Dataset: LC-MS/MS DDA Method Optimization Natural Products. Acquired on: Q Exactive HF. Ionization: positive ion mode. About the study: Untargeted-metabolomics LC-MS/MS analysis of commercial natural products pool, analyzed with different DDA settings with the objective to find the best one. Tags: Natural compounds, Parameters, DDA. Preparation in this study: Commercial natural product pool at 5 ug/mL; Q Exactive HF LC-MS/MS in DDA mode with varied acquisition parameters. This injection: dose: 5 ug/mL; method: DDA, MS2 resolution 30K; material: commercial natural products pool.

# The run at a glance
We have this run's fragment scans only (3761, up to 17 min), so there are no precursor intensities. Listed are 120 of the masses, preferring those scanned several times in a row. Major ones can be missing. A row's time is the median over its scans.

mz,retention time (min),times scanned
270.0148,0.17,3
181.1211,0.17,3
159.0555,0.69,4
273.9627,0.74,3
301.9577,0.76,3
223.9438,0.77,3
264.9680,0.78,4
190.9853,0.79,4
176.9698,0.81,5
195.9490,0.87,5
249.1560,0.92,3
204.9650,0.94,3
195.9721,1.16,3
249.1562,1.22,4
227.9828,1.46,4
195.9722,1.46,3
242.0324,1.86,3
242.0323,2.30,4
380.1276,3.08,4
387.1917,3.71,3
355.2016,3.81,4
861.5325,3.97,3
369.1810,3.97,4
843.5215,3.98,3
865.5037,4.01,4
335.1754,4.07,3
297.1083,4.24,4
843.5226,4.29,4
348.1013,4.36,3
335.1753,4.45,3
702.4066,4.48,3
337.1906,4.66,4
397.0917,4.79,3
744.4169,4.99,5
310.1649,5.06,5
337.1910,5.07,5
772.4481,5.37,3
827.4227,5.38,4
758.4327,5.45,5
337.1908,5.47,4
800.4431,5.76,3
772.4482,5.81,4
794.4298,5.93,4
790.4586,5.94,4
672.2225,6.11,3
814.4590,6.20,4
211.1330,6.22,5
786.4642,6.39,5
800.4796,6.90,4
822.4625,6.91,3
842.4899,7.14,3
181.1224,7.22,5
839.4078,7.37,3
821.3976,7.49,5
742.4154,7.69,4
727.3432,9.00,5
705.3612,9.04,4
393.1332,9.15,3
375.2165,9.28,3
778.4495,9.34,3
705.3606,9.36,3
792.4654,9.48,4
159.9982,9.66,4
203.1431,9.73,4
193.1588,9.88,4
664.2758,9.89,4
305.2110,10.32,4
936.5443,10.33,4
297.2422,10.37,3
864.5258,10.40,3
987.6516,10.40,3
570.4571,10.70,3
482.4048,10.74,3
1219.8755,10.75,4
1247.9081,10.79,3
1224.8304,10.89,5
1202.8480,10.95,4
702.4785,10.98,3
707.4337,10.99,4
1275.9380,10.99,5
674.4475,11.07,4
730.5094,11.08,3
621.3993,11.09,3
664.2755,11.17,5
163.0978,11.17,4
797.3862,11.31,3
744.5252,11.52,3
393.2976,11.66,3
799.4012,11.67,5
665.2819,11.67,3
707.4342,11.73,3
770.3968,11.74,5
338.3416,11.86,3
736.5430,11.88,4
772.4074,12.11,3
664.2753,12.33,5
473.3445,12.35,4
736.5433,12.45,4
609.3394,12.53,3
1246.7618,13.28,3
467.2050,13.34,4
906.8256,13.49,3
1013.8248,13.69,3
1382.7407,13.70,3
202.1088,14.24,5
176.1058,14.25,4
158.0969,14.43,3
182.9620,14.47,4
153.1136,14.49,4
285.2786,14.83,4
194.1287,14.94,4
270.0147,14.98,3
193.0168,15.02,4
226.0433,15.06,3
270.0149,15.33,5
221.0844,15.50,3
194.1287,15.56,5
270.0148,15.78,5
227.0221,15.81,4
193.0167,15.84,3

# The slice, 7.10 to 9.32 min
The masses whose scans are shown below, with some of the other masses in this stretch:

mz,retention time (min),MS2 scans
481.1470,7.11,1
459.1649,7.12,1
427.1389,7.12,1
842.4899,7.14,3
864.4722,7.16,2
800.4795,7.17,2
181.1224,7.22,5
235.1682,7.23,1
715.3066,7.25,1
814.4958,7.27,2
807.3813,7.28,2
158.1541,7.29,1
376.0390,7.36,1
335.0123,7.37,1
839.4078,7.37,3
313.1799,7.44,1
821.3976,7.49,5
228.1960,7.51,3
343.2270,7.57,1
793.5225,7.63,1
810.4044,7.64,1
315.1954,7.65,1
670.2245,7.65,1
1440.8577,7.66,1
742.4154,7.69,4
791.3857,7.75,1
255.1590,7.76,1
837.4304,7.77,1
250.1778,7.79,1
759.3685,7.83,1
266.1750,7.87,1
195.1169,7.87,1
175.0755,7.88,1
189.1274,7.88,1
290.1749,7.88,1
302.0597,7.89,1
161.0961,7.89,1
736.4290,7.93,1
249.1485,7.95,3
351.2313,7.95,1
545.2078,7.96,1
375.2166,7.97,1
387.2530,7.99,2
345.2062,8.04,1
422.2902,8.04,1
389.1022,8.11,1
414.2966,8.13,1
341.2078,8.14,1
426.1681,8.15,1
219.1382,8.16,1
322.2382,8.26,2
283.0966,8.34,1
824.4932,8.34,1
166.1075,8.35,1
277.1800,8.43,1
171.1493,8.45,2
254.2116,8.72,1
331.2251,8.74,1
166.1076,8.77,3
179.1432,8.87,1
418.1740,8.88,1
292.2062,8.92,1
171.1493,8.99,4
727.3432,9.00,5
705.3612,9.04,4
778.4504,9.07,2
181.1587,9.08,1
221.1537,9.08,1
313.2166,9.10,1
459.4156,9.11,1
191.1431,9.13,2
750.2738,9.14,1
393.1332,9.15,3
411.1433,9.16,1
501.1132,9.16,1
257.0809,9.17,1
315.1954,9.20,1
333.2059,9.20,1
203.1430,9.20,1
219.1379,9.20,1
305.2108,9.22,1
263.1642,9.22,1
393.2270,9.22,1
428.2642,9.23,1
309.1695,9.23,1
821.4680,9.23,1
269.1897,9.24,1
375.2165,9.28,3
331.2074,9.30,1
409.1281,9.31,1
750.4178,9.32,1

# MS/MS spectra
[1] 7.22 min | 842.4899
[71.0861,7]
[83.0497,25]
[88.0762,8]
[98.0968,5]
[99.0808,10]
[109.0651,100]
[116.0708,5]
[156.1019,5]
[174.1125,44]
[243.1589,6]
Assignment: Tentatively CCCCCC(=O)OC1C(C)OC(OC2C(C)OC(OC3C(CC=O)CC(C)C(O)C=CC=CCC(C)OC(=O)CC(OC(C)=O)C3OC)C(O)C2N(C)C)CC1(C)O or a related isomer (C43H71NO15, [M+H]+). (p = 0.53). Class: Carboxylic acids and derivatives.
Fragment ions:
  71.0861 C5H11+
  83.0497 C5H7O+
  88.0762 C4H10NO+
  98.0968 C6H12N+
  99.0808 C6H11O+
  109.0651 C7H9O+
  116.0708 C5H10NO2+
  156.1019 C8H14NO2+
  174.1125 C8H16NO3+
  243.1589 C13H23O4+
Possible structures for C43H71NO15 [M+H]+ (probability):
  CCCCCC(=O)OC1C(C)OC(OC2C(C)OC(OC3C(CC=O)CC(C)C(O)C=CC=CCC(C)OC(=O)CC(OC(C)=O)C3OC)C(O)C2N(C)C)CC1(C)O, p=16%
  COC1C(OC(C)=O)CC(=O)OC(C)CC=CC=CC(O)C(C)CC(CC=O)C1OC1OC(C)C(OC2CC(C)(O)C(OC(=O)CCC(C)C)C(C)O2)C(N(C)C)C1O, p=10%
  CCC(=O)OC1CC(=O)OC(C)CC=CC=CC(O)C(C)CC(CC=O)C(OC2OC(C)C(OC3CC(C)(O)C(OC(=O)CC(C)C)C(C)O3)C(N(C)C)C2O)C1OC, p=3%
  other, p=71%

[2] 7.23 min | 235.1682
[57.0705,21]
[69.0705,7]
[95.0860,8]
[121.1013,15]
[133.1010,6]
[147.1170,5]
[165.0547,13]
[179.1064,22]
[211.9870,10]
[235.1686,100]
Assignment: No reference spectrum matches. Formula: undetermined. Mass differences fit C4H8 to 179.1064. By mass alone: 147.1170 C11H15+, 133.1010 C10H13+, 121.1013 C9H13+, 95.0860 C7H11+, 69.0705 C5H9+.

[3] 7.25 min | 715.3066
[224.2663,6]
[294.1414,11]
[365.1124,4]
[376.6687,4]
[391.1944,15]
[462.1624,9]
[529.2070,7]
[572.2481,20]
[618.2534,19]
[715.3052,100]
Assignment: Ion C35H44N6NaO9+, likely [M+Na]+ of C35H44N6O9; structure open. (p = 0.77).
Fragment ions:
  294.1414 C9H20N5O6+
  462.1624 C20H24N5O8+
  529.2070 C27H30N4NaO6+
  572.2481 C29H35N5NaO6+
  618.2534 C30H37N5NaO8+ (C5H7NO lost)
  715.3052 precursor

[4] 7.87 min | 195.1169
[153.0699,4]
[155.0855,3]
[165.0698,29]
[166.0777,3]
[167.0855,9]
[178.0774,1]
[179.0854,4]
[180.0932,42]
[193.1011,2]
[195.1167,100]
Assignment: The ion is C15H15+. (p = 1.00).
Fragment ions:
  153.0699 C12H9+ (C3H6 lost)
  155.0855 C12H11+ (C3H4 lost)
  165.0698 C13H9+ (C2H6 lost)
  167.0855 C13H11+ (C2H4 lost)
  179.0854 C14H11+ (CH4 lost)
  180.0932 C14H12+•
  195.1167 precursor

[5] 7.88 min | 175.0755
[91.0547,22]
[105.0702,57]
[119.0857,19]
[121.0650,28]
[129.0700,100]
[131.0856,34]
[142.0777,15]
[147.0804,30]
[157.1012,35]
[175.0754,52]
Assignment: The ion is C11H11O2+. (p = 1.00).
Fragment ions:
  91.0547 C7H7+ (C4H4O2 lost)
  105.0702 C8H9+ (C3H2O2 lost)
  119.0857 C9H11+ (C2O2 lost)
  121.0650 C8H9O+ (C3H2O lost)
  129.0700 C10H9+ (CH2O2 lost)
  131.0856 C10H11+ (CO2 lost)
  147.0804 C10H11O+ (CO lost)
  175.0754 precursor

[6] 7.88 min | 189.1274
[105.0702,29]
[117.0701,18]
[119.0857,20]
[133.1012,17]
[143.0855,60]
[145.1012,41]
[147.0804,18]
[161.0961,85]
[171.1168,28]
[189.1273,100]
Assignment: The ion is C13H17O+. (p = 1.00).
Fragment ions:
  105.0702 C8H9+ (C5H8O lost)
  117.0701 C9H9+ (C4H8O lost)
  119.0857 C9H11+ (C4H6O lost)
  133.1012 C10H13+ (C3H4O lost)
  143.0855 C11H11+ (C2H6O lost)
  145.1012 C11H13+ (C2H4O lost)
  147.0804 C10H11O+ (C3H6 lost)
  161.0961 C11H13O+ (C2H4 lost)
  171.1168 C13H15+ (H2O lost)
  189.1273 precursor

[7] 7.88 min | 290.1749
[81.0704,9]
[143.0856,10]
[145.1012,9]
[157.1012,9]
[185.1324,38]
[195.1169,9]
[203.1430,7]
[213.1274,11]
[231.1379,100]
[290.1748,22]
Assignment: The ion is C17H24NO3+. (p = 1.00).
Fragment ions:
  81.0704 C6H9+
  143.0856 C11H11+
  145.1012 C11H13+
  157.1012 C12H13+
  185.1324 C14H17+
  195.1169 C15H15+
  203.1430 C14H19O+ (C3H5NO2 lost)
  213.1274 C15H17O+ (C2H7NO2 lost)
  231.1379 C15H19O2+ (C2H5NO lost)
  290.1748 precursor

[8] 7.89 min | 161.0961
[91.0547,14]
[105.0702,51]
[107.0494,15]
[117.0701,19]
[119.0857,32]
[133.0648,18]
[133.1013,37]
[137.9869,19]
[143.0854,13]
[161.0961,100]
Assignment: The ion is C11H13O+. (p = 0.99).
Fragment ions:
  91.0547 C7H7+ (C4H6O lost)
  105.0702 C8H9+ (C3H4O lost)
  107.0494 C7H7O+ (C4H6 lost)
  117.0701 C9H9+ (C2H4O lost)
  119.0857 C9H11+ (C2H2O lost)
  133.0648 C9H9O+ (C2H4 lost)
  133.1013 C10H13+ (CO lost)
  143.0854 C11H11+ (H2O lost)
  161.0961 precursor

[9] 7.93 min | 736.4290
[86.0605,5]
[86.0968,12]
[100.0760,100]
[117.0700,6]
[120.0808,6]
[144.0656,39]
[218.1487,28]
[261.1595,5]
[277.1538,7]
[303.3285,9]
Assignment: Ion C40H58N5O8+, likely [M+H]+ of C40H57N5O8; structure open. (p = 0.94).
Fragment ions:
  86.0605 C4H8NO+
  86.0968 C5H12N+
  100.0760 C5H10NO+
  117.0700 C9H9+
  120.0808 C8H10N+
  144.0656 C6H10NO3+
  261.1595 C15H21N2O2+
Possible structures (probability):
  CC(C)CC(NC(=O)C(CCc1ccccc1)NC(=O)C[N+]1([O-])CCOCC1)C(=O)NC(Cc1ccccc1)C(=O)NC(CC(C)C)C(=O)C1(C)CO1 as [M+H]+ (in silico), p=12%
  CC(C)CC(NC(=O)C(CCc1ccccc1)NC(=O)CN1CCOCC1)C(=O)NC(Cc1ccccc1)C(=O)NC(CC(C)C)C(=O)C1(CO)CO1 as [M+H]+, p=4%
  COC(=O)C=CC(CC(C)C)NC(=O)C(Cc1ccccc1)NC(=O)C(CC(C)C)NC(=O)C(CCc1ccccc1)NC(=O)C[N+]1([O-])CCOCC1 as [M+H]+ (in silico), p=3%
  CC(C)CC(NC(=O)C(CCc1ccccc1)NC(=O)C[N+]1([O-])CCOCC1)C(=O)NC(Cc1ccccc1)C(=O)NC(CC(C)C)C(=O)C(C)(O)CO as [M+H-H2O]+ (in silico), p=3%
  other, p=78%

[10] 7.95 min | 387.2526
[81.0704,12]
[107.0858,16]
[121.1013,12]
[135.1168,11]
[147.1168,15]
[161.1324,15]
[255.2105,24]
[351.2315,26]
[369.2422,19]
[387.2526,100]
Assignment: [M+H]+, C24H34O4, CC12CCC(O)CC1CCC1C2CCC2(C)C(c3ccc(=O)oc3)CCC12O, Bufalin [level 2].
Fragment ions:
  81.0704 C6H9+
  107.0858 C8H11+
  121.1013 C9H13+
  135.1168 C10H15+
  147.1168 C11H15+
  161.1324 C12H17+
  255.2105 C19H27+
  351.2315 C24H31O2+ (2 H2O lost)
  369.2422 C24H33O3+ (H2O lost)
  387.2526 precursor

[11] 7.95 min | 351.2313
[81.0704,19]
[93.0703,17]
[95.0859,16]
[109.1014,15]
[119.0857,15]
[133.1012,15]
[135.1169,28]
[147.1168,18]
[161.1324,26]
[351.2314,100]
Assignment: Elutes with scan 10, and the two masses fit one molecule, C24H34O4, as [M+H]+ there and [M+H-2H2O]+ here. So this ion is probably C24H31O2+.
Fragment ions:
  81.0704 C6H9+
  93.0703 C7H9+
  95.0859 C7H11+
  109.1014 C8H13+
  119.0857 C9H11+
  133.1012 C10H13+
  135.1169 C10H15+
  147.1168 C11H15+
  161.1324 C12H17+
  351.2314 precursor

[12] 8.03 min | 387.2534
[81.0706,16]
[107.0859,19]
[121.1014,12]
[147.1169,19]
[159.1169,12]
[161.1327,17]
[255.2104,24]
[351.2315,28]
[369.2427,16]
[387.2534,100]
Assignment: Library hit: Bufalin; C24H34O4; [M+H]+; CC12CCC(O)CC1CCC1C2CCC2(C)C(c3ccc(=O)oc3)CCC12O.
Fragment ions:
  81.0706 C6H9+
  107.0859 C8H11+
  121.1014 C9H13+
  147.1169 C11H15+
  159.1169 C12H15+
  161.1327 C12H17+
  255.2104 C19H27+
  351.2315 C24H31O2+ (2 H2O lost)
  369.2427 C24H33O3+ (H2O lost)
  387.2534 precursor

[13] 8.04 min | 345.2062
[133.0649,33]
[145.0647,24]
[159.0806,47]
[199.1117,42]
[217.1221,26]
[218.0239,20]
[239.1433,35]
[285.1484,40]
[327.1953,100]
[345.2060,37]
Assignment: The ion is C21H29O4+. (p = 1.00).
Fragment ions:
  133.0649 C9H9O+
  145.0647 C10H9O+
  159.0806 C11H11O+
  199.1117 C14H15O+
  217.1221 C14H17O2+
  239.1433 C17H19O+
  285.1484 C18H21O3+ (C3H8O lost)
  327.1953 C21H27O3+ (H2O lost)
  345.2060 precursor

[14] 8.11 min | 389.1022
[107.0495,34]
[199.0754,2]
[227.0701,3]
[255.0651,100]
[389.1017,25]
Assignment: Ion C23H17O6+, likely [M+H]+ of C23H16O6; structure open. (p = 0.99). Class: Isoflavonoids.
Fragment ions:
  107.0495 C7H7O+
  255.0651 C15H11O4+
  389.1017 precursor

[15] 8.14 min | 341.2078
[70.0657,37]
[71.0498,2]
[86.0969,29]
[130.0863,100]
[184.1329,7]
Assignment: Ion C17H29N2O5+, likely [M+H]+ of C17H28N2O5; structure open. (p = 0.98). Class: Carboxylic acids and derivatives.
Fragment ions:
  70.0657 C4H8N+
  86.0969 C5H12N+
  130.0863 C6H12NO2+
  184.1329 C10H18NO2+

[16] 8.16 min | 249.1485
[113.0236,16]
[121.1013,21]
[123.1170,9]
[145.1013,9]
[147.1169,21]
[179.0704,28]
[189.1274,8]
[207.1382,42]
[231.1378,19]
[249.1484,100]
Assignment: The ion is C15H21O3+. (p = 1.00).
Fragment ions:
  113.0236 C5H5O3+
  121.1013 C9H13+
  123.1170 C9H15+
  145.1013 C11H13+
  147.1169 C11H15+
  179.0704 C10H11O3+ (C5H10 lost)
  189.1274 C13H17O+ (C2H4O2 lost)
  207.1382 C13H19O2+ (C2H2O lost)
  231.1378 C15H19O2+ (H2O lost)
  249.1484 precursor

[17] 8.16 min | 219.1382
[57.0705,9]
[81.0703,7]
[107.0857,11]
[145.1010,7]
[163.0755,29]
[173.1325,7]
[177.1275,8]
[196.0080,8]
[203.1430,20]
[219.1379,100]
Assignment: The ion is C14H19O2+. This scan alone may not settle the call. (p = 0.98).
Fragment ions:
  57.0705 C4H9+
  81.0703 C6H9+
  107.0857 C8H11+
  145.1010 C11H13+ (C3H6O2 lost)
  163.0755 C10H11O2+ (C4H8 lost)
  173.1325 C13H17+ (CH2O2 lost)
  177.1275 C12H17O+ (C2H2O lost)
  219.1379 precursor

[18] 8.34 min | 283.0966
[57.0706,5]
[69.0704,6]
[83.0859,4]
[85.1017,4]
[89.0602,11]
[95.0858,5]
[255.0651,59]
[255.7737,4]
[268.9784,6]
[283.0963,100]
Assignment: The ion is C17H15O4+. (p = 0.98).
Fragment ions:
  69.0704 C5H9+
  255.0651 C15H11O4+ (C2H4 lost)
  283.0963 precursor

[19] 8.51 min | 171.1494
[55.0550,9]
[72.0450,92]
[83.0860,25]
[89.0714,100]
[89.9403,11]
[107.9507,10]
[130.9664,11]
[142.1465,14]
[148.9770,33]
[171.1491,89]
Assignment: Ion C9H19N2O+, likely [M+H]+ of C9H18N2O; structure open. (p = 0.90).
Fragment ions:
  55.0550 C4H7+
  72.0450 C3H6NO+ (C6H13N lost)
  83.0860 C6H11+ (C3H8N2O lost)
  89.0714 C3H9N2O+ (C6H10 lost)
  171.1491 precursor
Possible structures for C9H18N2O [M+H]+ (probability):
  3-Cyclohexyl-1,1-dimethylurea, CN(C)C(=O)NC1CCCCC1, p=37%
  other, p=63%

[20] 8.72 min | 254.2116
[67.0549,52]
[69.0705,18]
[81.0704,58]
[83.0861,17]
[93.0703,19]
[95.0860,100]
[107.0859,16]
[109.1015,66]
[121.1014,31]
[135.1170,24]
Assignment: The ion is C15H28NO2+. (p = 1.00).
Fragment ions:
  67.0549 C5H7+
  69.0705 C5H9+
  81.0704 C6H9+
  83.0861 C6H11+
  93.0703 C7H9+
  95.0860 C7H11+
  107.0859 C8H11+
  109.1015 C8H13+
  121.1014 C9H13+
  135.1170 C10H15+

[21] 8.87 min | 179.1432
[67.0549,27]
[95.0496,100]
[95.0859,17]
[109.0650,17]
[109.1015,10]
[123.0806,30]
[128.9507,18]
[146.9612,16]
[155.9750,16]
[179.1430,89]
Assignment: The ion is C12H19O+. (p = 1.00).
Fragment ions:
  67.0549 C5H7+
  95.0496 C6H7O+ (C6H12 lost)
  95.0859 C7H11+ (C5H8O lost)
  109.0650 C7H9O+ (C5H10 lost)
  109.1015 C8H13+ (C4H6O lost)
  123.0806 C8H11O+ (C4H8 lost)
  179.1430 precursor
Possible structures for C12H18O [M+H]+ (probability):
  CCCCCCCC1=CC=CC1=O (in silico), p=7%
  3a,7,7-trimethyl-4,5,6,7a-tetrahydroinden-1-one, CC1(C)CCCC2(C)C=CC(=O)C12, p=3%
  other, p=90%

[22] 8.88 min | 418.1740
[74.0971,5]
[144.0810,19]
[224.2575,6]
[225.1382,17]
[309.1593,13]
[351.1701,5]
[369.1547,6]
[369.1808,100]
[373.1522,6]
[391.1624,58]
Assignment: Ion C22H25N3NaO4+, likely [M+Na]+ of C22H25N3O4; structure open. (p = 0.92).
Fragment ions:
  74.0971 C4H12N+
  144.0810 C10H10N+
  225.1382 C15H17N2+
  309.1593 C19H21N2O2+
  351.1701 C21H23N2O3+ (CH2NNaO lost)
  369.1808 C21H25N2O4+ (CNNa lost)
  373.1522 C21H22N2NaO3+ (CH3NO lost)
  391.1624 C21H24N2NaO4+ (HCN lost)

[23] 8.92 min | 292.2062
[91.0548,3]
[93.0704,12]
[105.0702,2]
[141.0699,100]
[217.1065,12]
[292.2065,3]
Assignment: The ion is C21H26N+. (p = 1.00). Class: Naphthalenes.
Fragment ions:
  93.0704 C7H9+
  141.0699 C11H9+
  292.2065 precursor

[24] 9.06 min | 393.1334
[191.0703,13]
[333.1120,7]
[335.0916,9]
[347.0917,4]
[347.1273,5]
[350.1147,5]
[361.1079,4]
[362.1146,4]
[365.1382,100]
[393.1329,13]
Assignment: Putatively Tephrosin (C23H22O7, [M+H-H2O]+): COc1cc2c(cc1OC)C1(O)C(=O)c3ccc4c(c3OC1CO2)C=CC(C)(C)O4 The spectrum does not separate it from Sarcolobine (COc1cc2c(cc1OC)C1(O)C(=O)c3ccc4c(c3OC1CO2)C1C(O4)C1(C)C). Compound class: Phenylpropanoids and polyketides > Isoflavonoids.
Fragment ions:
  191.0703 C11H11O3+
  333.1120 C21H17O4+ (C2H4O2 lost)
  335.0916 C20H15O5+ (C3H6O lost)
  347.0917 C21H15O5+ (C2H6O lost)
  347.1273 C22H19O4+ (CH2O2 lost)
  361.1079 C22H17O5+ (CH4O lost)
  365.1382 C22H21O5+ (CO lost)
  393.1329 precursor

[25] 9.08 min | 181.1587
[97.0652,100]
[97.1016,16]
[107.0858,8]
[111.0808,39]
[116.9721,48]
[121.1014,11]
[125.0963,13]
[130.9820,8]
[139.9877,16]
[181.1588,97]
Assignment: The ion is C12H21O+. (p = 1.00). Class: Organooxygen compounds.
Fragment ions:
  97.0652 C6H9O+ (C6H12 lost)
  97.1016 C7H13+ (C5H8O lost)
  107.0858 C8H11+ (C4H10O lost)
  111.0808 C7H11O+ (C5H10 lost)
  121.1014 C9H13+ (C3H8O lost)
  125.0963 C8H13O+ (C4H8 lost)
  181.1588 precursor

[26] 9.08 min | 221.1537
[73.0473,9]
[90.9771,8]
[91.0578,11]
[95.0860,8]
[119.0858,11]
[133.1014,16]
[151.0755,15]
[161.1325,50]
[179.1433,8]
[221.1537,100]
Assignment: The ion is C14H21O2+. (p = 0.99).
Fragment ions:
  95.0860 C7H11+
  119.0858 C9H11+
  133.1014 C10H13+ (C4H8O2 lost)
  151.0755 C9H11O2+ (C5H10 lost)
  161.1325 C12H17+ (C2H4O2 lost)
  179.1433 C12H19O+ (C2H2O lost)
  221.1537 precursor

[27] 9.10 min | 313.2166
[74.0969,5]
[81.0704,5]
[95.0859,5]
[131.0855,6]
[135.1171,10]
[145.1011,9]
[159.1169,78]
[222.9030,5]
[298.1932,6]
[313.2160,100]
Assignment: The ion is C21H29O2+. (p = 1.00).
Fragment ions:
  81.0704 C6H9+
  95.0859 C7H11+
  131.0855 C10H11+
  135.1171 C10H15+
  145.1011 C11H13+
  159.1169 C12H15+
  313.2160 precursor

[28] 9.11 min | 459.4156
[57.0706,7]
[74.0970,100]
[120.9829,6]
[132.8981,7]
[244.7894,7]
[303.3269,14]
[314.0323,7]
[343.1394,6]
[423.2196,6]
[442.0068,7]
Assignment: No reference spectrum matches. Ranked ion formulas (unconfirmed): C26H55N2O4+ 0.16. By mass alone: 74.0970 C4H12N+.

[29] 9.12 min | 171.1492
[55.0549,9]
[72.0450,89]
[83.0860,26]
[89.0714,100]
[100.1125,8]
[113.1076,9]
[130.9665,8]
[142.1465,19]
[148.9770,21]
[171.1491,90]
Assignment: Ion C9H19N2O+, likely [M+H]+ of C9H18N2O; structure open. (p = 0.90).
Fragment ions:
  55.0549 C4H7+
  72.0450 C3H6NO+ (C6H13N lost)
  83.0860 C6H11+ (C3H8N2O lost)
  89.0714 C3H9N2O+ (C6H10 lost)
  100.1125 C6H14N+ (C3H5NO lost)
  113.1076 C6H13N2+ (C3H6O lost)
  171.1491 precursor
Possible structures for C9H18N2O [M+H]+ (probability):
  3-Cyclohexyl-1,1-dimethylurea, CN(C)C(=O)NC1CCCCC1, p=37%
  other, p=63%

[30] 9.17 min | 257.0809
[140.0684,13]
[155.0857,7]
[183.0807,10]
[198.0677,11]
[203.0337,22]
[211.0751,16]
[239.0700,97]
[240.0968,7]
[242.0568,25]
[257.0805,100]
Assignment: Ion C15H13O4+, likely [M+H]+ of C15H12O4; structure open. (p = 0.71).
Fragment ions:
  155.0857 C12H11+
  183.0807 C13H11O+ (C2H2O3 lost)
  198.0677 C13H10O2+•
  203.0337 C11H7O4+ (C4H6 lost)
  211.0751 C14H11O2+ (CH2O2 lost)
  239.0700 C15H11O3+ (H2O lost)
  242.0568 C14H10O4+•
  257.0805 precursor

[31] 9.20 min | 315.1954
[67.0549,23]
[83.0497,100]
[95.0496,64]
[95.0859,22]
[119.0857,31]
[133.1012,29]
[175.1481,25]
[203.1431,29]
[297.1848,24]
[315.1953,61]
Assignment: The ion is C20H27O3+. (p = 0.99).
Fragment ions:
  67.0549 C5H7+
  83.0497 C5H7O+
  95.0496 C6H7O+
  95.0859 C7H11+
  119.0857 C9H11+
  133.1012 C10H13+
  175.1481 C13H19+
  203.1431 C14H19O+
  297.1848 C20H25O2+ (H2O lost)
  315.1953 precursor

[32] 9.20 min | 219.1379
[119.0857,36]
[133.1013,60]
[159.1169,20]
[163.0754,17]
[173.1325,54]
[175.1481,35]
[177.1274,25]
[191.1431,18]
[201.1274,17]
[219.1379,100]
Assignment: The ion is C14H19O2+. (p = 1.00).
Fragment ions:
  119.0857 C9H11+
  133.1013 C10H13+ (C4H6O2 lost)
  159.1169 C12H15+ (C2H4O2 lost)
  163.0754 C10H11O2+ (C4H8 lost)
  173.1325 C13H17+ (CH2O2 lost)
  175.1481 C13H19+ (CO2 lost)
  177.1274 C12H17O+ (C2H2O lost)
  191.1431 C13H19O+ (CO lost)
  201.1274 C14H17O+ (H2O lost)
  219.1379 precursor

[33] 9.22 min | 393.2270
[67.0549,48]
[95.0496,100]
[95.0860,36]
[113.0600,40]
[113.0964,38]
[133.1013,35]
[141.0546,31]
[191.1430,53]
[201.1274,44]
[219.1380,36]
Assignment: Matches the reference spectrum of Forskolin. Formula C22H34O7, ion [M+H-H2O]+, structure C=CC1(C)CC(=O)C2(O)C(C)(O1)C(OC(C)=O)C(O)C1C(C)(C)CCC(O)C12C.
Fragment ions:
  67.0549 C5H7+
  95.0496 C6H7O+
  95.0860 C7H11+
  113.0600 C6H9O2+
  113.0964 C7H13O+
  133.1013 C10H13+
  141.0546 C7H9O3+
  191.1430 C13H19O+
  201.1274 C14H17O+
  219.1380 C14H19O2+

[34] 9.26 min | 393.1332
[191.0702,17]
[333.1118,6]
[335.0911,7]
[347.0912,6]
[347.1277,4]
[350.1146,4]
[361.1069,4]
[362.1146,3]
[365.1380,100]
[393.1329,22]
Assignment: Level 2: Tephrosin | C23H22O7 | [M+H-H2O]+ | COc1cc2c(cc1OC)C1(O)C(=O)c3ccc4c(c3OC1CO2)C=CC(C)(C)O4 Ambiguous: Sarcolobine (COc1cc2c(cc1OC)C1(O)C(=O)c3ccc4c(c3OC1CO2)C1C(O4)C1(C)C) fits too.
Fragment ions:
  191.0702 C11H11O3+
  333.1118 C21H17O4+ (C2H4O2 lost)
  335.0911 C20H15O5+ (C3H6O lost)
  347.0912 C21H15O5+ (C2H6O lost)
  347.1277 C22H19O4+ (CH2O2 lost)
  361.1069 C22H17O5+ (CH4O lost)
  365.1380 C22H21O5+ (CO lost)
  393.1329 precursor

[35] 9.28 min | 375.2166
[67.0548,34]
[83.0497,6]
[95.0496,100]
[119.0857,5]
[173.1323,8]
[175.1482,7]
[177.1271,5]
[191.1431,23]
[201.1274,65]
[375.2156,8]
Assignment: Comes out with scan 33, and together they fit one molecule, C22H34O7, as [M+H-H2O]+ there and [M+H-2H2O]+ here. So this ion is probably C22H31O5+.
Fragment ions:
  67.0548 C5H7+
  83.0497 C5H7O+
  95.0496 C6H7O+
  119.0857 C9H11+
  173.1323 C13H17+
  175.1482 C13H19+
  177.1271 C12H17O+
  191.1431 C13H19O+
  201.1274 C14H17O+
  375.2156 precursor

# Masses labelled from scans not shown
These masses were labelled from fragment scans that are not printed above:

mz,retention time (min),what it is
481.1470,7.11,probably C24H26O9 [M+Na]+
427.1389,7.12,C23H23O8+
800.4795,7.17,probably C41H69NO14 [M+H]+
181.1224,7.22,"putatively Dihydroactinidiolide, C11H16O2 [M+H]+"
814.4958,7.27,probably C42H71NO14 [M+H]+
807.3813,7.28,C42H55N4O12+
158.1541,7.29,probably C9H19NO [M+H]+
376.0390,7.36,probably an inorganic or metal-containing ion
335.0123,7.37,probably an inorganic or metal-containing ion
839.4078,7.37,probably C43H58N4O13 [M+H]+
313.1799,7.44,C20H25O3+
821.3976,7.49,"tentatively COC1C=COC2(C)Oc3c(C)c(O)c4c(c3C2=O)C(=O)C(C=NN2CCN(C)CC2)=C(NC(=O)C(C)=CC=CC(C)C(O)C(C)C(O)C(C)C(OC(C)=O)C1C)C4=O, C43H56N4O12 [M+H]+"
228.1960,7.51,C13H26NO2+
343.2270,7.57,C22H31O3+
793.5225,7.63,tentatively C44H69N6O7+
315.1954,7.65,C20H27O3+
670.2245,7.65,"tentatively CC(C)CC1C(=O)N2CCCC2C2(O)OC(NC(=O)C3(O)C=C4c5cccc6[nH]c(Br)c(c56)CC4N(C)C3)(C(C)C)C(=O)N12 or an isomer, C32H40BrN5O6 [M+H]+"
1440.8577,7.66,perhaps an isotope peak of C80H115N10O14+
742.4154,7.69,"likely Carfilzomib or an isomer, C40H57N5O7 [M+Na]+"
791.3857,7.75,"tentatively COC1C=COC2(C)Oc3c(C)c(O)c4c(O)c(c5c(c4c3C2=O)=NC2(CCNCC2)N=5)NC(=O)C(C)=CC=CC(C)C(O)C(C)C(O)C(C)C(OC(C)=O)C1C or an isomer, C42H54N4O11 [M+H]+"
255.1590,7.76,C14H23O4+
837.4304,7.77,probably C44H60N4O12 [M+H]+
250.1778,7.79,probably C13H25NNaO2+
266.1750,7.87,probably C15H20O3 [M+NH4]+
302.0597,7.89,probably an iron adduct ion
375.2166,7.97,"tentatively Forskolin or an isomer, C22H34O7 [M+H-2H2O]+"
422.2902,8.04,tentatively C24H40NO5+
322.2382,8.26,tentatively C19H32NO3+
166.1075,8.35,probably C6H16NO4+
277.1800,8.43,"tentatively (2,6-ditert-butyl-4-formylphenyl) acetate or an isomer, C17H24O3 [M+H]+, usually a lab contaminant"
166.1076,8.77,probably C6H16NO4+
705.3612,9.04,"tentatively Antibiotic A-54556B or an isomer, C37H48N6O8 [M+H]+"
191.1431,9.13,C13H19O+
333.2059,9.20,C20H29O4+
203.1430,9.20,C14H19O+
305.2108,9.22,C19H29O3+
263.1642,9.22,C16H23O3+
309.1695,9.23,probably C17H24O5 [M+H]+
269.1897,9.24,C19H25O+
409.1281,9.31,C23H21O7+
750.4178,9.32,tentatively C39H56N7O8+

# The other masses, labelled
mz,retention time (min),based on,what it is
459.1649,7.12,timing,probably [M+H]+ of the molecule that gives 481.1470 (C24H26O9)
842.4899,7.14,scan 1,"tentatively CCCCCC(=O)OC1C(C)OC(OC2C(C)OC(OC3C(CC=O)CC(C)C(O)C=CC=CCC(C)OC(=O)CC(OC(C)=O)C3OC)C(O)C2N(C)C)CC1(C)O or an isomer, C43H71NO15 [M+H]+"
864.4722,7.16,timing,probably [M+Na]+ of the molecule that gives 842.4899 (C43H71NO15)
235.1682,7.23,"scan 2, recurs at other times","not assigned (perhaps background, or a peak's tail)"
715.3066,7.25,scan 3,probably C35H44N6O9 [M+Na]+
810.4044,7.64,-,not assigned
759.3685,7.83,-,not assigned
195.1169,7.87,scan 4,C15H15+
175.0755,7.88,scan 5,C11H11O2+
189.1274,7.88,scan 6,C13H17O+
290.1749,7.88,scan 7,C17H24NO3+
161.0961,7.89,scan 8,C11H13O+
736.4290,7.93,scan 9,probably C40H57N5O8 [M+H]+
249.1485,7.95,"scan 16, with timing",probably [M+H]+ of the molecule that gives 266.1750 (C15H20O3)
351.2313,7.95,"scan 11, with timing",probably [M+H-2H2O]+ of the molecule that gives 387.2530 (putatively Bufalin)
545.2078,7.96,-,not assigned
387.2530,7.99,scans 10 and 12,"putatively Bufalin, C24H34O4 [M+H]+"
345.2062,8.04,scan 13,C21H29O4+
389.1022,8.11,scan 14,probably C23H16O6 [M+H]+
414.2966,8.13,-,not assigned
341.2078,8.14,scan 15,probably C17H28N2O5 [M+H]+
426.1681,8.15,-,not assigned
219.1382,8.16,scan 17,probably C14H19O2+
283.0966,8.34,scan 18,C17H15O4+
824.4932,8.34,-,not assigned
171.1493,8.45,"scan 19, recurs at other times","probably C9H18N2O [M+H]+ (perhaps background, or a peak's tail)"
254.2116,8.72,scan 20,C15H28NO2+
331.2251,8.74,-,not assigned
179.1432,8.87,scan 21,C12H19O+
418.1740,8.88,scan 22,probably C22H25N3O4 [M+Na]+
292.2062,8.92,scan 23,C21H26N+
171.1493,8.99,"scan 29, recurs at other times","probably C9H18N2O [M+H]+ (perhaps background, or a peak's tail)"
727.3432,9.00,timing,probably [M+Na]+ of the molecule that gives 705.3612 (tentatively Antibiotic A-54556B or an isomer)
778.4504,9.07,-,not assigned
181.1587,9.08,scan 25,C12H21O+
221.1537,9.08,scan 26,C14H21O2+
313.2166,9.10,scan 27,C21H29O2+
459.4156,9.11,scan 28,not assigned
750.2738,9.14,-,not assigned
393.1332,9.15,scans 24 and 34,"putatively Tephrosin or an isomer, C23H22O7 [M+H-H2O]+"
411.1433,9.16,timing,probably [M+H]+ of the molecule that gives 393.1332 (putatively Tephrosin or an isomer)
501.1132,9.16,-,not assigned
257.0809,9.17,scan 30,probably C15H12O4 [M+H]+
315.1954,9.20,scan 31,C20H27O3+
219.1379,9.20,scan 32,C14H19O2+
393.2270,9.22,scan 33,"putatively Forskolin, C22H34O7 [M+H-H2O]+"
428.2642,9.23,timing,probably [M+NH4]+ of the molecule that gives 393.2270 (putatively Forskolin)
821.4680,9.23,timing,probably [2M+H]+ of the molecule that gives 393.2270 (putatively Forskolin)
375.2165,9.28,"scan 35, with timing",probably [M+H-2H2O]+ of the molecule that gives 393.2270 (putatively Forskolin)
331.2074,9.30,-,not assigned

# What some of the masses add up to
- At 7.11 min, 2 masses probably come from one molecule, C24H26O9: 481.1470 [M+Na]+ and 459.1649 [M+H]+.
- At 7.14 min, 2 masses probably come from one molecule, tentatively CCCCCC(=O)OC1C(C)OC(OC2C(C)OC(OC3C(CC=O)CC(C)C(O)C=CC=CCC(C)OC(=O)CC(OC(C)=O)C3OC)C(O)C2N(C)C)CC1(C)O or an isomer (C43H71NO15): 842.4899 [M+H]+ and 864.4722 [M+Na]+.
- At 7.87 min, 2 masses probably come from one molecule, C15H20O3: 266.1750 [M+NH4]+ and 249.1485 [M+H]+.
- At 7.99 min, 2 masses probably come from one molecule, putatively Bufalin (C24H34O4): 387.2530 [M+H]+ and 351.2313 [M+H-2H2O]+.
- At 9.04 min, 2 masses probably come from one molecule, tentatively Antibiotic A-54556B or an isomer (C37H48N6O8): 705.3612 [M+H]+ and 727.3432 [M+Na]+.
- At 9.15 min, 2 masses probably come from one molecule, putatively Tephrosin or an isomer (C23H22O7): 393.1332 [M+H-H2O]+ and 411.1433 [M+H]+.
- At 9.22 min, 4 masses probably come from one molecule, putatively Forskolin (C22H34O7): 393.2270 [M+H-H2O]+, 428.2642 [M+NH4]+, 375.2165 [M+H-2H2O]+ and 821.4680 [2M+H]+.